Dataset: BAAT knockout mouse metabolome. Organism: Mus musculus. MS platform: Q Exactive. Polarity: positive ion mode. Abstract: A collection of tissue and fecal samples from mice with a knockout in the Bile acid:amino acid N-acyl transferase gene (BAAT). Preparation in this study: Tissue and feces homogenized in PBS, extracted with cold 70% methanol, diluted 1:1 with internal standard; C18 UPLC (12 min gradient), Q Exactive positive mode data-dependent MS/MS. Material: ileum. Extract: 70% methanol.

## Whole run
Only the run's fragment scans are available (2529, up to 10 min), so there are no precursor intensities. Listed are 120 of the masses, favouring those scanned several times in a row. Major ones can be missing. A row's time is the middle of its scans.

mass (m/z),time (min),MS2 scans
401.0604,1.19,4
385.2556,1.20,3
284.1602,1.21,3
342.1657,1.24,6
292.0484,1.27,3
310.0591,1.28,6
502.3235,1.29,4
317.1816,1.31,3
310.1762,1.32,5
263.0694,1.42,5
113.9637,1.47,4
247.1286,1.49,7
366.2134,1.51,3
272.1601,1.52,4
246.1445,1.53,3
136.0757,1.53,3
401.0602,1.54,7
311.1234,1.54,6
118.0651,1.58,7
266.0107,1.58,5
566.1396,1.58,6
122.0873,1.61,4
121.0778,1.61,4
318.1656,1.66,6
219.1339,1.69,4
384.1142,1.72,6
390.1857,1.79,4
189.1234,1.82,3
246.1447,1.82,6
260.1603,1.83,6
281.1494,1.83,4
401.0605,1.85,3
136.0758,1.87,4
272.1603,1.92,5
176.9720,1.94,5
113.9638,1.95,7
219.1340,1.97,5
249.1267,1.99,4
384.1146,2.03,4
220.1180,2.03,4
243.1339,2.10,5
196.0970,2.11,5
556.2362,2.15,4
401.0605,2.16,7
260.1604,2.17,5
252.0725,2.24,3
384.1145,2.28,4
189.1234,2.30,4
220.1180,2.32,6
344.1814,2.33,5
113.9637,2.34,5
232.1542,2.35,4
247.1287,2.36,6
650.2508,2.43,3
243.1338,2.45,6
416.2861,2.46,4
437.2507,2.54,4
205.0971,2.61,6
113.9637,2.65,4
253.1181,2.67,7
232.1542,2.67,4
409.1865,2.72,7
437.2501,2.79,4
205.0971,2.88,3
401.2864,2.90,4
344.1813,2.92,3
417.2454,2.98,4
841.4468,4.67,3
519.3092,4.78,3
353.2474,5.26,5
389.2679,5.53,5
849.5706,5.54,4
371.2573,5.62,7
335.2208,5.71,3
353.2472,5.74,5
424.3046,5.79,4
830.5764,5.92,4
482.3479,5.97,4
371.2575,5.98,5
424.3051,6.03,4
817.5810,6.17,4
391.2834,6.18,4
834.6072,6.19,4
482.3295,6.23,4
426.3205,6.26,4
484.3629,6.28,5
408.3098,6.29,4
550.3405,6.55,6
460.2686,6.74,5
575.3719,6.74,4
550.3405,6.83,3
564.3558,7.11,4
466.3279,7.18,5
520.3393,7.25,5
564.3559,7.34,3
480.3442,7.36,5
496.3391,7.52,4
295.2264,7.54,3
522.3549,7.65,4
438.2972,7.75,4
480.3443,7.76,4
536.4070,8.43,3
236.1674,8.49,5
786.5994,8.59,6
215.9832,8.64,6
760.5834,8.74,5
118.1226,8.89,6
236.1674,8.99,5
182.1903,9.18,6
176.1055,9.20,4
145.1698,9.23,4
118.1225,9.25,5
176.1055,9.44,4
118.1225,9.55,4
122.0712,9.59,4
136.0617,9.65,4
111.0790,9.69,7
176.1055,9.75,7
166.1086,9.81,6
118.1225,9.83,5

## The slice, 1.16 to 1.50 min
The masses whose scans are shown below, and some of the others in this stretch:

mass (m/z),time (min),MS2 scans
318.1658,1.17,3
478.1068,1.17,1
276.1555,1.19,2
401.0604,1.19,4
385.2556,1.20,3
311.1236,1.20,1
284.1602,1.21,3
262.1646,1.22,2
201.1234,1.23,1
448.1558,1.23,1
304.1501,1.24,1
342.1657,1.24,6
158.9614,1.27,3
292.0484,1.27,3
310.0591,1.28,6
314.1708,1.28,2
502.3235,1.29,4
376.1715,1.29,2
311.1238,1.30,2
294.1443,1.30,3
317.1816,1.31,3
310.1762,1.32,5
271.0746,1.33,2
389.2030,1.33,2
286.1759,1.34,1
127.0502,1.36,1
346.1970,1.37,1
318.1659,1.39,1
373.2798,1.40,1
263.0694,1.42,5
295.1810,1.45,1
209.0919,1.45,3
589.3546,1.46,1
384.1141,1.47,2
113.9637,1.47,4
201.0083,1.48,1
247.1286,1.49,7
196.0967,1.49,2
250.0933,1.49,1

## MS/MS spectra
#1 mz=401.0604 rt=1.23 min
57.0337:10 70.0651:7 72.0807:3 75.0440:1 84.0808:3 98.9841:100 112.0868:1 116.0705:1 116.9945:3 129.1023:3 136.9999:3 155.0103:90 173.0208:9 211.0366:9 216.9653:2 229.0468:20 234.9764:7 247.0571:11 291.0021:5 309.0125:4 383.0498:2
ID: Tentatively bis(glycerophospho)glycerol, O=P(O)(OCC(O)CO)OCC(O)COP(=O)(O)OCC(O)CO (C9H22O13P2, [M+H]+). Likely class: Organic phosphoric acids and derivatives.
Chance of each structure for C9H22O13P2 [M+H]+:
  bis(glycerophospho)glycerol, O=P(O)(OCC(O)CO)OCC(O)COP(=O)(O)OCC(O)CO (63%)
  O=P(O)(OCC(O)CO)OP(=O)(OCC(O)CO)OCC(O)CO (8%)
  none of these (29%)
Fragment ions:
  57.0337: C3H5O+
  98.9841: H4O4P+
  155.0103: C3H8O5P+
  173.0208: C3H10O6P+
  211.0366: C6H12O6P+
  229.0468: C6H14O7P+
  234.9764: C3H9O8P2+
  247.0571: C6H16O8P+
  291.0021: C6H13O9P2+
  309.0125: C6H15O10P2+

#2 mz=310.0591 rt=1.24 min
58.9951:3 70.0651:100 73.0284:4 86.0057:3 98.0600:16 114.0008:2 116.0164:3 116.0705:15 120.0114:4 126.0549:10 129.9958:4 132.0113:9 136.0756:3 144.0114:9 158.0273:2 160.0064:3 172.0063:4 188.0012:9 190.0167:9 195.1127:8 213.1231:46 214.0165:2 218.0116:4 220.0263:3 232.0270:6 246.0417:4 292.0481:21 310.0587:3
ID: C10H16NO8S+; most likely C10H15NO8S as [M+H]+. No structure assigned. A better scan would help confirm this.
Fragment ions:
  70.0651: C4H8N+
  98.0600: C5H8NO+
  116.0705: C5H10NO2+
  120.0114: C3H6NO2S+
  126.0549: C6H8NO2+
  132.0113: C4H6NO2S+
  144.0114: C5H6NO2S+
  188.0012: C6H6NO4S+
  190.0167: C6H8NO4S+
  218.0116: C7H8NO5S+
  232.0270: C8H10NO5S+
  292.0481: C10H14NO7S+
  310.0587: C10H16NO8S+ precursor

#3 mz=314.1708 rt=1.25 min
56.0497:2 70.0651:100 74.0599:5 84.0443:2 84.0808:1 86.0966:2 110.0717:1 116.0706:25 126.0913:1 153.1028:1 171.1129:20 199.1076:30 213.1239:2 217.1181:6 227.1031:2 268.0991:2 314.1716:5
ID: [M+H]+ of C14H23N3O5; probably Thr-Pro-Pro, CC(O)C(N)C(=O)N1CCCC1C(=O)N1CCCC1C(=O)O or a near isomer. Likely class: Polypeptides.
Fragment ions:
  70.0651: C4H8N+
  74.0599: C3H8NO+
  116.0706: C5H10NO2+
  171.1129: C8H15N2O2+
  199.1076: C9H15N2O3+
  217.1181: C9H17N2O4+
  314.1716: C14H24N3O5+ precursor

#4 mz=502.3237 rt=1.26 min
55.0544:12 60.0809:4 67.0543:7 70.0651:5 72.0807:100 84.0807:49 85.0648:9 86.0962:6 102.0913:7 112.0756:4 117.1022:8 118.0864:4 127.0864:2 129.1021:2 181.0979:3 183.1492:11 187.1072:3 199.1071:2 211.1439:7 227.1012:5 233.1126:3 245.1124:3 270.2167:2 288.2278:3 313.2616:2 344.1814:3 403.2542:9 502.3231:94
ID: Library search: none. Candidate ion formulas, none certain: C23H44N5O7+, score 0.10. By mass alone: 117.1022 C5H13N2O+, 102.0913 C5H12NO+, 86.0962 C5H12N+, 85.0648 C5H9O+, 84.0807 C5H10N+, 72.0807 C4H10N+, 70.0651 C4H8N+, 67.0543 C5H7+, 55.0544 C4H7+.

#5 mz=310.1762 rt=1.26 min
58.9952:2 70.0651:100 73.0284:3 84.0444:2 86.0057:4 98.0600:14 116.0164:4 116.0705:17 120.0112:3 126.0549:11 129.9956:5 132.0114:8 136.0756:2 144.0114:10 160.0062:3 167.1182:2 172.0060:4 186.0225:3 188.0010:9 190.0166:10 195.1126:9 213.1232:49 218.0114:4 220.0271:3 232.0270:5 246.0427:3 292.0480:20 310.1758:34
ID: [M+H]+ of C15H23N3O4; probably Pro-Pro-Pro, O=C(O)C1CCCN1C(=O)C1CCCN1C(=O)C1CCCN1 or a near isomer. Likely class: Polypeptides.
Fragment ions:
  70.0651: C4H8N+
  98.0600: C5H8NO+
  116.0705: C5H10NO2+
  126.0549: C6H8NO2+
  195.1126: C10H15N2O2+
  213.1232: C10H17N2O3+
  310.1758: C15H24N3O4+ precursor

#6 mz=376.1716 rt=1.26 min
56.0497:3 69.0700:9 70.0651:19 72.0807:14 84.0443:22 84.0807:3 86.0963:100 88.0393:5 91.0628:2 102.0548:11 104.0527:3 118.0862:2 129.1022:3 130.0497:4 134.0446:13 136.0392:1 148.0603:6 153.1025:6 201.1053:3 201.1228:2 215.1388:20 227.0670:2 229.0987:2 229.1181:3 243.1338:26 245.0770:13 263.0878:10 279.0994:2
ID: Tentatively Ile-Glu-Asp, CCC(C)C(N)C(=O)NC(CCC(=O)O)C(=O)NC(CC(=O)O)C(=O)O or a related isomer (C15H25N3O8, [M+H]+). Likely class: Polypeptides.
Chance of each structure for C15H25N3O8 [M+H]+:
  Ile-Glu-Asp, CCC(C)C(N)C(=O)NC(CCC(=O)O)C(=O)NC(CC(=O)O)C(=O)O (33%)
  Leu-Glu-Asp, CC(C)CC(N)C(=O)NC(CCC(=O)O)C(=O)NC(CC(=O)O)C(=O)O (5%)
  none of these (62%)
Fragment ions:
  69.0700: C5H9+
  70.0651: C4H8N+
  72.0807: C4H10N+
  84.0443: C4H6NO+
  86.0963: C5H12N+
  88.0393: C3H6NO2+
  102.0548: C4H8NO2+
  130.0497: C5H8NO3+
  134.0446: C4H8NO4+
  148.0603: C5H10NO4+
  153.1025: C8H13N2O+
  215.1388: C10H19N2O3+
  243.1338: C11H19N2O4+
  245.0770: C9H13N2O6+
  263.0878: C9H15N2O7+

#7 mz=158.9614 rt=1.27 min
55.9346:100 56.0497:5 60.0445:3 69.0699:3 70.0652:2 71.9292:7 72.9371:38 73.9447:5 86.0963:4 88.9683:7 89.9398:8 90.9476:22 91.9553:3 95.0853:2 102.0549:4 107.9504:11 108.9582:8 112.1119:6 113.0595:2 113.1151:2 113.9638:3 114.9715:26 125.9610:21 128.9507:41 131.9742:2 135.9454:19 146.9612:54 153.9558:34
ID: Likely salt cluster ion.

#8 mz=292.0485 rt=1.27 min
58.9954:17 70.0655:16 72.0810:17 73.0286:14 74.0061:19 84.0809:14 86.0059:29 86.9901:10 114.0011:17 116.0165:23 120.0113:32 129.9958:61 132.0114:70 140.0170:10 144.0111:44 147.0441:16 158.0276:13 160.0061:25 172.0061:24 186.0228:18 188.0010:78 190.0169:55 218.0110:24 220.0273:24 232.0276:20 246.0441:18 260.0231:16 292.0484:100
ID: Appears at about the same time as scan 2, and the two masses fit one molecule, C10H15NO8S, as [M+H]+ there and [M+H-H2O]+ here. The ion is then C10H14NO7S+.
Fragment ions:
  58.9954: C2H3S+
  70.0655: C4H8N+
  72.0810: C4H10N+
  73.0286: C3H5O2+
  74.0061: C2H4NS+
  84.0809: C5H10N+
  86.0059: C3H4NS+
  86.9901: C3H3OS+
  114.0011: C4H4NOS+
  116.0165: C4H6NOS+
  120.0113: C3H6NO2S+
  129.9958: C4H4NO2S+
  132.0114: C4H6NO2S+
  140.0170: C6H6NOS+
  144.0111: C5H6NO2S+
  147.0441: C9H7O2+
  158.0276: C6H8NO2S+
  160.0061: C5H6NO3S+
  172.0061: C6H6NO3S+
  188.0010: C6H6NO4S+
  190.0169: C6H8NO4S+
  218.0110: C7H8NO5S+
  220.0273: C7H10NO5S+
  232.0276: C8H10NO5S+
  260.0231: C9H10NO6S+
  292.0484: C10H14NO7S+ precursor

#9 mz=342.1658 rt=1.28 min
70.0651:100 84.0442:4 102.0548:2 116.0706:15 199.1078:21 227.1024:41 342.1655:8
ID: [M+H]+ of C15H23N3O6; probably Pro-Glu-Pro, O=C(O)CCC(NC(=O)C1CCCN1)C(=O)N1CCCC1C(=O)O or a near isomer. Likely class: Polypeptides.
Fragment ions:
  70.0651: C4H8N+
  116.0706: C5H10NO2+
  199.1078: C9H15N2O3+
  227.1024: C10H15N2O4+
  342.1655: C15H24N3O6+ precursor

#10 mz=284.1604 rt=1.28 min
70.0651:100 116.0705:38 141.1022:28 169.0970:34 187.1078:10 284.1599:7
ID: [M+H]+ of C13H21N3O4; probably Pro-Ala-Pro, CC(NC(=O)C1CCCN1)C(=O)N1CCCC1C(=O)O or a near isomer.
Fragment ions:
  70.0651: C4H8N+
  116.0705: C5H10NO2+
  141.1022: C7H13N2O+
  169.0970: C8H13N2O2+
  187.1078: C8H15N2O3+
  284.1599: C13H22N3O4+ precursor

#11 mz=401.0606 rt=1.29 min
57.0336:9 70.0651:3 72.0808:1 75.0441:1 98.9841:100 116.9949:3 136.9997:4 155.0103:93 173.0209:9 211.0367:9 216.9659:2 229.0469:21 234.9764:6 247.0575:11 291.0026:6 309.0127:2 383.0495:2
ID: Tentatively bis(glycerophospho)glycerol, O=P(O)(OCC(O)CO)OCC(O)COP(=O)(O)OCC(O)CO (C9H22O13P2, [M+H]+). Likely class: Organic phosphoric acids and derivatives.
Chance of each structure for C9H22O13P2 [M+H]+:
  bis(glycerophospho)glycerol, O=P(O)(OCC(O)CO)OCC(O)COP(=O)(O)OCC(O)CO (63%)
  O=P(O)(OCC(O)CO)OP(=O)(OCC(O)CO)OCC(O)CO (8%)
  none of these (29%)
Fragment ions:
  57.0336: C3H5O+
  98.9841: H4O4P+
  155.0103: C3H8O5P+
  173.0209: C3H10O6P+
  211.0367: C6H12O6P+
  229.0469: C6H14O7P+
  234.9764: C3H9O8P2+
  247.0575: C6H16O8P+
  291.0026: C6H13O9P2+

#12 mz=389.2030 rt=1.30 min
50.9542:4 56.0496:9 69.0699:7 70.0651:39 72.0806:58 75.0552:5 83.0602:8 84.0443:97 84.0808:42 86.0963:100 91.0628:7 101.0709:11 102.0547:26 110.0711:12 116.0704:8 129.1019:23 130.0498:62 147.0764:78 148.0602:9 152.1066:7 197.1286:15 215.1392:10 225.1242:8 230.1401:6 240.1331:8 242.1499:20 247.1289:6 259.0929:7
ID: Tentatively Leu-Glu-Gln, CC(C)CC(N)C(=O)NC(CCC(=O)O)C(=O)NC(CCC(N)=O)C(=O)O or a related isomer (C16H28N4O7, [M+H]+).
Chance of each structure for C16H28N4O7 [M+H]+:
  Leu-Glu-Gln, CC(C)CC(N)C(=O)NC(CCC(=O)O)C(=O)NC(CCC(N)=O)C(=O)O (7%)
  Glu-Ile-Gln, CCC(C)C(NC(=O)C(N)CCC(=O)O)C(=O)NC(CCC(N)=O)C(=O)O (3%)
  none of these (90%)
Fragment ions:
  56.0496: C3H6N+
  69.0699: C5H9+
  70.0651: C4H8N+
  72.0806: C4H10N+
  75.0552: C2H7N2O+
  83.0602: C4H7N2+
  84.0443: C4H6NO+
  84.0808: C5H10N+
  86.0963: C5H12N+
  101.0709: C4H9N2O+
  102.0547: C4H8NO2+
  110.0711: C5H8N3+
  116.0704: C5H10NO2+
  129.1019: C6H13N2O+
  130.0498: C5H8NO3+
  147.0764: C5H11N2O3+
  148.0602: C5H10NO4+
  152.1066: C9H14NO+
  197.1286: C10H17N2O2+
  215.1392: C10H19N2O3+
  240.1331: C11H18N3O3+
  242.1499: C11H20N3O3+
  247.1289: C10H19N2O5+
  259.0929: C10H15N2O6+

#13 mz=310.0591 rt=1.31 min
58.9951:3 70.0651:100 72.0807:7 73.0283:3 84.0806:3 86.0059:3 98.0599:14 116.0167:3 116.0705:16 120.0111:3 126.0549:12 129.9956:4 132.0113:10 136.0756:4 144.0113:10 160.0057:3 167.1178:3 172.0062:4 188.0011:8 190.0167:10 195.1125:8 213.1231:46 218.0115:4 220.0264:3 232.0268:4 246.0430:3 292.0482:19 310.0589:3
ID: C10H16NO8S+; most likely C10H15NO8S as [M+H]+. No structure assigned. A better scan would help confirm this.
Fragment ions:
  70.0651: C4H8N+
  72.0807: C4H10N+
  98.0599: C5H8NO+
  116.0705: C5H10NO2+
  126.0549: C6H8NO2+
  129.9956: C4H4NO2S+
  132.0113: C4H6NO2S+
  144.0113: C5H6NO2S+
  188.0011: C6H6NO4S+
  190.0167: C6H8NO4S+
  218.0115: C7H8NO5S+
  232.0268: C8H10NO5S+
  292.0482: C10H14NO7S+
  310.0589: C10H16NO8S+ precursor

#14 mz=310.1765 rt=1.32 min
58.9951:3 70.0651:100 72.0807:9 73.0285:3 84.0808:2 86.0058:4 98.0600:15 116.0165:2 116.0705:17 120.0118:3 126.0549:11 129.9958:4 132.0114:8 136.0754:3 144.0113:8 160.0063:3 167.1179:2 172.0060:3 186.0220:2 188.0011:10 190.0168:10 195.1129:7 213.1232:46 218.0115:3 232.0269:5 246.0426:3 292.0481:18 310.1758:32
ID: [M+H]+ of C15H23N3O4; probably Pro-Pro-Pro, O=C(O)C1CCCN1C(=O)C1CCCN1C(=O)C1CCCN1 or a near isomer. Likely class: Polypeptides.
Fragment ions:
  70.0651: C4H8N+
  72.0807: C4H10N+
  98.0600: C5H8NO+
  116.0705: C5H10NO2+
  126.0549: C6H8NO2+
  195.1129: C10H15N2O2+
  213.1232: C10H17N2O3+
  310.1758: C15H24N3O4+ precursor

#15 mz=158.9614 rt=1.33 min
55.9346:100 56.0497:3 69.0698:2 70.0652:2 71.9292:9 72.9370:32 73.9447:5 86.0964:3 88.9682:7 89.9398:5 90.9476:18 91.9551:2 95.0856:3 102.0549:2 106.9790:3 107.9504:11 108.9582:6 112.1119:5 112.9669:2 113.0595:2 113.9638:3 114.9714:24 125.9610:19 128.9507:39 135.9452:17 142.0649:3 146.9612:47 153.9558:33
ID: Likely salt cluster ion.

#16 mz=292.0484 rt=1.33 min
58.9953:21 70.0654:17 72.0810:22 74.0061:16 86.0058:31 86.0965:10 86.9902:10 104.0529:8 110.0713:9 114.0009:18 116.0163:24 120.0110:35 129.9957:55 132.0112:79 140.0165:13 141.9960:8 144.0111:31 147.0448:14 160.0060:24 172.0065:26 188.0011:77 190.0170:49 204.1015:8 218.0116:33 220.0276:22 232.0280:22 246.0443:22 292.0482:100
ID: Elutes with scan 2, and the two masses fit one molecule, C10H15NO8S, as [M+H]+ there and [M+H-H2O]+ here. That would make the ion C10H14NO7S+.
Fragment ions:
  58.9953: C2H3S+
  70.0654: C4H8N+
  72.0810: C4H10N+
  74.0061: C2H4NS+
  86.0058: C3H4NS+
  86.9902: C3H3OS+
  104.0529: C4H10NS+
  114.0009: C4H4NOS+
  116.0163: C4H6NOS+
  120.0110: C3H6NO2S+
  129.9957: C4H4NO2S+
  132.0112: C4H6NO2S+
  140.0165: C6H6NOS+
  141.9960: C5H4NO2S+
  144.0111: C5H6NO2S+
  147.0448: C9H7O2+
  160.0060: C5H6NO3S+
  172.0065: C6H6NO3S+
  188.0011: C6H6NO4S+
  190.0170: C6H8NO4S+
  218.0116: C7H8NO5S+
  220.0276: C7H10NO5S+
  232.0280: C8H10NO5S+
  292.0482: C10H14NO7S+ precursor

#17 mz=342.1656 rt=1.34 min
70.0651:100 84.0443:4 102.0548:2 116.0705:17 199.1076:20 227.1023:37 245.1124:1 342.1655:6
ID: [M+H]+ of C15H23N3O6; probably Pro-Glu-Pro, O=C(O)CCC(NC(=O)C1CCCN1)C(=O)N1CCCC1C(=O)O or a near isomer. Likely class: Polypeptides.
Fragment ions:
  70.0651: C4H8N+
  84.0443: C4H6NO+
  116.0705: C5H10NO2+
  199.1076: C9H15N2O3+
  227.1023: C10H15N2O4+
  342.1655: C15H24N3O6+ precursor

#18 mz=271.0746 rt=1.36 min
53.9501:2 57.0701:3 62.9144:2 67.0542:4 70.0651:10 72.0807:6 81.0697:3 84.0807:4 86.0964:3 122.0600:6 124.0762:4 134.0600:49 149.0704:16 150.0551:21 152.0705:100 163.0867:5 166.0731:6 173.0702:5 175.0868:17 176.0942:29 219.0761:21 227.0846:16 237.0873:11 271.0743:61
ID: Tentatively Cc1ncc(CO)c(C2NC(C(=O)O)CS2)c1O (C11H14N2O4S, [M+H]+). Likely class: Carboxylic acids and derivatives.
Chance of each structure for C11H14N2O4S [M+H]+:
  Cc1ncc(CO)c(C2NC(C(=O)O)CS2)c1O (55%)
  Cc1ncc(CO)c(C=NC(CS)C(=O)O)c1O (in silico) (7%)
  none of these (38%)
Fragment ions:
  70.0651: C4H8N+
  72.0807: C4H10N+
  122.0600: C7H8NO+
  124.0762: C7H10NO+
  134.0600: C8H8NO+
  149.0704: C8H9N2O+
  150.0551: C8H8NO2+
  152.0705: C8H10NO2+
  163.0867: C9H11N2O+
  173.0702: C10H9N2O+
  175.0868: C10H11N2O+
  176.0942: C10H12N2O+•
  219.0761: C11H11N2O3+
  227.0846: C10H15N2O2S+
  237.0873: C11H13N2O4+
  271.0743: C11H15N2O4S+ precursor

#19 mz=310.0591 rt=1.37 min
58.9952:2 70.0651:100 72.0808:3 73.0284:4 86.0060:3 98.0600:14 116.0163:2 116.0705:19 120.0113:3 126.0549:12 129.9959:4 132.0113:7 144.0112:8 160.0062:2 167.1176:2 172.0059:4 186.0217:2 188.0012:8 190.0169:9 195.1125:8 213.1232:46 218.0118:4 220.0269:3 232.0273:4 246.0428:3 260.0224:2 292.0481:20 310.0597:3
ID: C10H16NO8S+; most likely C10H15NO8S as [M+H]+. No structure assigned. A better scan would help confirm this.
Fragment ions:
  70.0651: C4H8N+
  98.0600: C5H8NO+
  116.0705: C5H10NO2+
  126.0549: C6H8NO2+
  132.0113: C4H6NO2S+
  144.0112: C5H6NO2S+
  188.0012: C6H6NO4S+
  190.0169: C6H8NO4S+
  232.0273: C8H10NO5S+
  292.0481: C10H14NO7S+
  310.0597: C10H16NO8S+ precursor

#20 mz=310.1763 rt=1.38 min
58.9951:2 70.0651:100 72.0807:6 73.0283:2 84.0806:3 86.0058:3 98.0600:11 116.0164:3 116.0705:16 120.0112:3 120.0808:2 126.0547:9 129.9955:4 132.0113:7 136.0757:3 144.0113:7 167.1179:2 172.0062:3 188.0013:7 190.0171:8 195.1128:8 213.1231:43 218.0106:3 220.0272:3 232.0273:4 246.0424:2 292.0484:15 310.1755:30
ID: [M+H]+ of C15H23N3O4; probably Pro-Pro-Pro, O=C(O)C1CCCN1C(=O)C1CCCN1C(=O)C1CCCN1 or a near isomer. Likely class: Polypeptides.
Fragment ions:
  70.0651: C4H8N+
  72.0807: C4H10N+
  98.0600: C5H8NO+
  116.0705: C5H10NO2+
  126.0547: C6H8NO2+
  195.1128: C10H15N2O2+
  213.1231: C10H17N2O3+
  310.1755: C15H24N3O4+ precursor

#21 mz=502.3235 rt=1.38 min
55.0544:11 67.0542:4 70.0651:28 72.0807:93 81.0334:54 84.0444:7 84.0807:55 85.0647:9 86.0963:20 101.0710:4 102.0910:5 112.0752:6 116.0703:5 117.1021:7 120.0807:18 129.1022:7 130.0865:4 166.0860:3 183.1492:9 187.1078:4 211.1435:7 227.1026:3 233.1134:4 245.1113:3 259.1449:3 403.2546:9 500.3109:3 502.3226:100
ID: Best ion formula, uncertain: C23H44N5O7+. This spectrum alone may not be enough to confirm it.
Fragment ions:
  55.0544: C4H7+
  67.0542: C5H7+
  70.0651: C4H8N+
  72.0807: C4H10N+
  81.0334: C5H5O+
  84.0444: C4H6NO+
  84.0807: C5H10N+
  85.0647: C5H9O+
  86.0963: C5H12N+
  101.0710: C4H9N2O+
  102.0910: C5H12NO+
  112.0752: C6H10NO+
  116.0703: C5H10NO2+
  117.1021: C5H13N2O+
  120.0807: C8H10N+
  129.1022: C6H13N2O+
  183.1492: C10H19N2O+
  187.1078: C8H15N2O3+
  211.1435: C11H19N2O2+
  233.1134: C9H17N2O5+
  403.2546: C18H35N4O6+
  502.3226: C23H44N5O7+ precursor

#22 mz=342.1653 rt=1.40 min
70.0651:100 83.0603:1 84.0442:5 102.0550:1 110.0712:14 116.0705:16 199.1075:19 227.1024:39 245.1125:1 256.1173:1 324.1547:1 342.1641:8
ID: [M+H]+ of C15H23N3O6; probably Pro-Glu-Pro, O=C(O)CCC(NC(=O)C1CCCN1)C(=O)N1CCCC1C(=O)O or a near isomer. Likely class: Polypeptides.
Fragment ions:
  70.0651: C4H8N+
  84.0442: C4H6NO+
  110.0712: C5H8N3+
  116.0705: C5H10NO2+
  199.1075: C9H15N2O3+
  227.1024: C10H15N2O4+
  342.1641: C15H24N3O6+ precursor

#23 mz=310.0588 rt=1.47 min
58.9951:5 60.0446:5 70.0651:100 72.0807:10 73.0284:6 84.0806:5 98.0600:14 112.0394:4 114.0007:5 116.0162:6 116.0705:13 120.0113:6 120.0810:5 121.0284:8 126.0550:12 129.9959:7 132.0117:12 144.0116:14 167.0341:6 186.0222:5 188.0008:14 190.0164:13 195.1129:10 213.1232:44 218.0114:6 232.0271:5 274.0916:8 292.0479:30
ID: C10H16NO8S+; most likely C10H15NO8S as [M+H]+. No structure assigned. A better scan would help confirm this.
Fragment ions:
  58.9951: C2H3S+
  60.0446: C2H6NO+
  70.0651: C4H8N+
  72.0807: C4H10N+
  73.0284: C3H5O2+
  84.0806: C5H10N+
  98.0600: C5H8NO+
  112.0394: C5H6NO2+
  114.0007: C4H4NOS+
  116.0162: C4H6NOS+
  116.0705: C5H10NO2+
  120.0113: C3H6NO2S+
  120.0810: C8H10N+
  121.0284: C7H5O2+
  126.0550: C6H8NO2+
  129.9959: C4H4NO2S+
  132.0117: C4H6NO2S+
  144.0116: C5H6NO2S+
  167.0341: C8H7O4+
  186.0222: C7H8NO3S+
  188.0008: C6H6NO4S+
  190.0164: C6H8NO4S+
  218.0114: C7H8NO5S+
  232.0271: C8H10NO5S+
  292.0479: C10H14NO7S+

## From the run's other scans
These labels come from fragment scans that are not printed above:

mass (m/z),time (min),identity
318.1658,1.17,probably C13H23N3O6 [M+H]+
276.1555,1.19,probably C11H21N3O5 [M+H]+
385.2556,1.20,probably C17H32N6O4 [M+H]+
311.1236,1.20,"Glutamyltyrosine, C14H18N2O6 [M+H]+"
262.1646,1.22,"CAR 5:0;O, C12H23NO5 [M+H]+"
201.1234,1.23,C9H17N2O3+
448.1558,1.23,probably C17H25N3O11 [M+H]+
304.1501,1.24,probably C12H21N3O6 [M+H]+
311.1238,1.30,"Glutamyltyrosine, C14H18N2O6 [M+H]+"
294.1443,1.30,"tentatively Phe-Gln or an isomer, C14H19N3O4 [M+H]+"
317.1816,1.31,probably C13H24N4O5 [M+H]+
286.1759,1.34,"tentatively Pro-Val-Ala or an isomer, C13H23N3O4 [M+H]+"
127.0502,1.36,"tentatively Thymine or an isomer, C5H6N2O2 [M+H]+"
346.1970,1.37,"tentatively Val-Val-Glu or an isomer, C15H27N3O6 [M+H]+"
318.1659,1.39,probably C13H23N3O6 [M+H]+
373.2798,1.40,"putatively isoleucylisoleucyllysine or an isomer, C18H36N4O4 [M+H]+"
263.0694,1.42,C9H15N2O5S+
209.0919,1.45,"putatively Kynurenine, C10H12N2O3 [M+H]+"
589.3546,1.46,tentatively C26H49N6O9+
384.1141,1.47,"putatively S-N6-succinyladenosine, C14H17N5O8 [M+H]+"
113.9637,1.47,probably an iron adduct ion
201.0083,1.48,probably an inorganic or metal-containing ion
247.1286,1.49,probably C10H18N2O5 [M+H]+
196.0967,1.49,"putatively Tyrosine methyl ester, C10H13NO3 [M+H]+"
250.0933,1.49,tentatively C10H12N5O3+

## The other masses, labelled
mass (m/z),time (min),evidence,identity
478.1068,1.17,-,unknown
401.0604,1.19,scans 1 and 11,"tentatively bis(glycerophospho)glycerol, C9H22O13P2 [M+H]+"
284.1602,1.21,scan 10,"likely Pro-Ala-Pro or an isomer, C13H21N3O4 [M+H]+"
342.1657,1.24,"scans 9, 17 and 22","likely Pro-Glu-Pro or an isomer, C15H23N3O6 [M+H]+"
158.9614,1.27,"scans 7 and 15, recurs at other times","probably a salt cluster ion (perhaps background, or a peak's tail)"
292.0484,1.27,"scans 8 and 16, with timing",probably [M+H-H2O]+ of the molecule that gives 310.0591 (C10H15NO8S)
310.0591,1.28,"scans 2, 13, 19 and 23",probably C10H15NO8S [M+H]+
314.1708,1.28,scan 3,"likely Thr-Pro-Pro or an isomer, C14H23N3O5 [M+H]+"
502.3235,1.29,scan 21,tentatively C23H44N5O7+
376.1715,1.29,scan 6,"tentatively Ile-Glu-Asp or an isomer, C15H25N3O8 [M+H]+"
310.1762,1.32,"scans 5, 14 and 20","likely Pro-Pro-Pro or an isomer, C15H23N3O4 [M+H]+"
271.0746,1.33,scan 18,"tentatively Cc1ncc(CO)c(C2NC(C(=O)O)CS2)c1O, C11H14N2O4S [M+H]+"
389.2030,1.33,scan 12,"tentatively Leu-Glu-Gln or an isomer, C16H28N4O7 [M+H]+"
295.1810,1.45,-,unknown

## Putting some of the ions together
- At 1.28 min, 2 masses probably come from one molecule, C10H15NO8S: 310.0591 [M+H]+ and 292.0484 [M+H-H2O]+.